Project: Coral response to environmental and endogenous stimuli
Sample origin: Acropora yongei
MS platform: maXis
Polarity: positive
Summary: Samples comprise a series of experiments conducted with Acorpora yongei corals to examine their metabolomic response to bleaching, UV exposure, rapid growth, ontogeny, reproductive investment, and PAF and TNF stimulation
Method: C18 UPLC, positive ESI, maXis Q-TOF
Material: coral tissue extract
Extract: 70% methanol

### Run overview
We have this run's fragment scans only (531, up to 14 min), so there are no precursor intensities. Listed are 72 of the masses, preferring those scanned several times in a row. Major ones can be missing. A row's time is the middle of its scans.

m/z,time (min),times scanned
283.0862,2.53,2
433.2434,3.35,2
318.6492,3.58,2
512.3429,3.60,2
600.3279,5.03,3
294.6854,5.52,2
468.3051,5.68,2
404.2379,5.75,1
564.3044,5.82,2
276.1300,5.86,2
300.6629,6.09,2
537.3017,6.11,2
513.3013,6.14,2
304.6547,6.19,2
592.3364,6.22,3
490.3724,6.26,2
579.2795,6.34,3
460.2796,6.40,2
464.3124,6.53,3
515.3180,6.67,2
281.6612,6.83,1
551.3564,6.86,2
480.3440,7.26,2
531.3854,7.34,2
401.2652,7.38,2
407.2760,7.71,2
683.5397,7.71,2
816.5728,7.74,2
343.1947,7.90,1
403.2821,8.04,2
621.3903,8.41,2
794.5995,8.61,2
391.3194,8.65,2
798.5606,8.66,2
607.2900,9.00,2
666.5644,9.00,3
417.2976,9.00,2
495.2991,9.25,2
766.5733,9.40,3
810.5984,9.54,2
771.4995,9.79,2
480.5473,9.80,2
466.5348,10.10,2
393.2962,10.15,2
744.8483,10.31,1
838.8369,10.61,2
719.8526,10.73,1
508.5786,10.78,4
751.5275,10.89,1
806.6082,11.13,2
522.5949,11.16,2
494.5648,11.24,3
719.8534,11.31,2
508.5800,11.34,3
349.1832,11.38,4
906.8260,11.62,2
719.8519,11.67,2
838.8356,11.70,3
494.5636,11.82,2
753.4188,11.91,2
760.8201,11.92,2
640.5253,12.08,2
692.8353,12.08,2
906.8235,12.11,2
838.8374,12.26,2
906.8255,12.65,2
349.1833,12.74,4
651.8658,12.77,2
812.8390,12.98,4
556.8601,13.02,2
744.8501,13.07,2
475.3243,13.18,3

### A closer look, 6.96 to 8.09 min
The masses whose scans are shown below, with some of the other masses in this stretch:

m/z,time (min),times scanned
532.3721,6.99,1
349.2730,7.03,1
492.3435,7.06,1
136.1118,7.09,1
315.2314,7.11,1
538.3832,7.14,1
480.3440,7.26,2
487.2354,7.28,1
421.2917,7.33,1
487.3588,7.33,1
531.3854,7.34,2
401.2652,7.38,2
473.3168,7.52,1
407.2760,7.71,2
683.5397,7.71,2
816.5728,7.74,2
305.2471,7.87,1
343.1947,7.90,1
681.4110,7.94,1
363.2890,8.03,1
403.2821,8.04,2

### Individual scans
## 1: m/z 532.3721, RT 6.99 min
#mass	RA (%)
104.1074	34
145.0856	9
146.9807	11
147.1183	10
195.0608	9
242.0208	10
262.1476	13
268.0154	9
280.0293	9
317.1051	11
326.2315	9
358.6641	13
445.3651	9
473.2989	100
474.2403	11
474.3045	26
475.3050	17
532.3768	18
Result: A weak lead: LPC O-18:0, C26H56NO6P, [M+Na]+. Confidence 0.54.
Fragment ions: 532.3768 = C26H56NNaO6P+ precursor | 473.2989 = C23H47NaO6P+ loss of C3H9N | 147.1183 = C11H15+ | 146.9807 = C2H5NaO4P+ | 145.0856 = C7H13O3+ | 104.1074 = C5H14NO+

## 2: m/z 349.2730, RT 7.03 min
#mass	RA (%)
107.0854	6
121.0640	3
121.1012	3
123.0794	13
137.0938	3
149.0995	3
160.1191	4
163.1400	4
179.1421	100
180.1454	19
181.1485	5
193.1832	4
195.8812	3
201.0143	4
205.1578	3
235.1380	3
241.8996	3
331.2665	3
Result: C22H37O3+; most likely C22H36O3 as [M+H]+. No structure assigned. Confidence 0.89.
Candidates for C22H36O3 [M+H]+, with the chance of each: 12,15-Epoxy-13,14-dimethyleicosa-10,12,14-trienoic acid, CCCCCc1oc(C=CCCCCCCCCC(=O)O)c(C)c1C: 0.50 | 10-(4-octylfuran-3-yl)dec-8-enoic acid, CCCCCCCCc1cocc1CC=CCCCCCCC(=O)O: 0.04 | none of these: 0.46
Fragment ions: 179.1421 = C12H19O+ | 123.0794 = C8H11O+ | 107.0854 = C8H11+

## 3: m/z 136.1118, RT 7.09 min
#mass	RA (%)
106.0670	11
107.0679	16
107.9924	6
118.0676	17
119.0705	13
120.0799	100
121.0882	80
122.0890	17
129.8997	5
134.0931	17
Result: Ion formula C9H14N+; adduct and structure open. This scan alone may not settle the call. Confidence 0.91.
Fragment ions: 120.0799 = C8H10N+ loss of CH4

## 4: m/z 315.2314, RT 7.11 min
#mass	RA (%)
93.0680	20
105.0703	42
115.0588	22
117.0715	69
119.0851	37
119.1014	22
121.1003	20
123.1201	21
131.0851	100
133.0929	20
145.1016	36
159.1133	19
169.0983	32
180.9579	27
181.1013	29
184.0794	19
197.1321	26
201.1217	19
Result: Ion formula probably C21H31O2+. This scan alone may not settle the call. Much of the strong signal is not assigned to this ion.

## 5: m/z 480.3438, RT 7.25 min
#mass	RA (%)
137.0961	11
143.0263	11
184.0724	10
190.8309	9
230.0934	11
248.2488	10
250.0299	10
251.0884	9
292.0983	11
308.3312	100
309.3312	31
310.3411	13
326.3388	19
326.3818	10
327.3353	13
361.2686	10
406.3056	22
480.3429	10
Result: Ion formula probably C24H51NO6P+. This scan alone may not settle the call. Confidence 0.80.
Fragment ions: 480.3429 = C24H51NO6P+ precursor | 406.3056 = C21H45NO4P+ loss of C3H6O2 | 326.3818 = C22H48N+ | 326.3388 = C21H44NO+ | 308.3312 = C21H42N+ | 230.0934 = C10H17NO3P+ | 184.0724 = C5H15NO4P+ | 137.0961 = C9H13O+

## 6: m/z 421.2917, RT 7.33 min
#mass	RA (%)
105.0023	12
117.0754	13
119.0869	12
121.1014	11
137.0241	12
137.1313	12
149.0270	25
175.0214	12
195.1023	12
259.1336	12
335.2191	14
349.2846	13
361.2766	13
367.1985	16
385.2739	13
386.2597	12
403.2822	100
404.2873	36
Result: Ion formula probably C25H41O5+. This scan alone may not settle the call. Confidence 0.75.
Fragment ions: 403.2822 = C25H39O4+ loss of H2O | 385.2739 = C25H37O3+ loss of 2 H2O | 361.2766 = C23H37O3+ loss of C2H4O2 | 335.2191 = C20H31O4+ loss of C5H10O | 195.1023 = C11H15O3+ | 137.1313 = C10H17+ | 137.0241 = C7H5O3+ | 121.1014 = C9H13+ | 119.0869 = C9H11+

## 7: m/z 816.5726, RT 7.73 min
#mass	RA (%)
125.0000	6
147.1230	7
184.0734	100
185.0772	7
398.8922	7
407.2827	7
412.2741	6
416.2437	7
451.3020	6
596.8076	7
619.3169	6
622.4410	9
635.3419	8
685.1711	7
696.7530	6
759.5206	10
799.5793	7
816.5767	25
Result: Likely the lipid PC 36:3;O2 (C44H82NO10P, [M+H]+). Confidence 0.74.
Fragment ions: 816.5767 = C44H83NO10P+ precursor | 759.5206 = C41H76O10P+ loss of C3H7N | 622.4410 = C32H65NO8P+ | 125.0000 = C2H6O4P+

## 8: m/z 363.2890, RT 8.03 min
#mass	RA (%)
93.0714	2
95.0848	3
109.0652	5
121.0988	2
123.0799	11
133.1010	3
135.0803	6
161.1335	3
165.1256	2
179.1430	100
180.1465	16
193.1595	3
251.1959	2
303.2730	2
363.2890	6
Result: Tentatively methyl 11-(3,4-dimethyl-5-pentylfuran-2-yl)undec-10-enoate, CCCCCc1oc(C=CCCCCCCCCC(=O)OC)c(C)c1C or a related isomer (C23H38O3, [M+H]+). Confidence 0.52.
Candidates for C23H38O3 [M+H]+, with the chance of each: methyl 11-(3,4-dimethyl-5-pentylfuran-2-yl)undec-10-enoate, CCCCCc1oc(C=CCCCCCCCCC(=O)OC)c(C)c1C: 0.40 | none of these: 0.60
Fragment ions: 363.2890 = C23H39O3+ precursor | 179.1430 = C12H19O+ | 135.0803 = C9H11O+ | 123.0799 = C8H11O+ | 109.0652 = C7H9O+

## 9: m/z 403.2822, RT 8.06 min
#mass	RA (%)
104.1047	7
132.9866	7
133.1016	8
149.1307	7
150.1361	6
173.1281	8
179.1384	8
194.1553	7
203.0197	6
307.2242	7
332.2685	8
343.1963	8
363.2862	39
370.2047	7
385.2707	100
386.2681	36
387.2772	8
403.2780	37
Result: Ion formula probably C23H40NaO4+. Confidence 0.66.
Fragment ions: 403.2780 = C23H40NaO4+ precursor | 385.2707 = C23H38NaO3+ loss of H2O | 179.1384 = C10H20NaO+ | 133.1016 = C10H13+

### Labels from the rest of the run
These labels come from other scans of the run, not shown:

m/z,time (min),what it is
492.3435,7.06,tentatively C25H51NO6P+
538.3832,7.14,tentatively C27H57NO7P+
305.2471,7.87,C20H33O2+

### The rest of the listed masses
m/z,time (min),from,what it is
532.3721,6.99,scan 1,"tentatively LPC O-18:0, C26H56NO6P [M+Na]+"
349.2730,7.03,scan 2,probably C22H36O3 [M+H]+
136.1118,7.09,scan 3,probably C9H14N+
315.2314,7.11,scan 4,tentatively C21H31O2+ (the spectrum may be mixed)
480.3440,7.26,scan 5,tentatively C24H51NO6P+
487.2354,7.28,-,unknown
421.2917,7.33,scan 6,tentatively C25H41O5+
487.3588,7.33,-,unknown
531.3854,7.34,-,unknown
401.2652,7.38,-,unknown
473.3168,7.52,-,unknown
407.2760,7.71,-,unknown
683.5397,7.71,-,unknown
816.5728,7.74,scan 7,"likely PC 36:3;O2, C44H82NO10P [M+H]+"
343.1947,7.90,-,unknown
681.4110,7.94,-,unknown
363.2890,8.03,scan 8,"tentatively methyl 11-(3,4-dimethyl-5-pentylfuran-2-yl)undec-10-enoate or an isomer, C23H38O3 [M+H]+"
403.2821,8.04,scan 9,tentatively C23H40NaO4+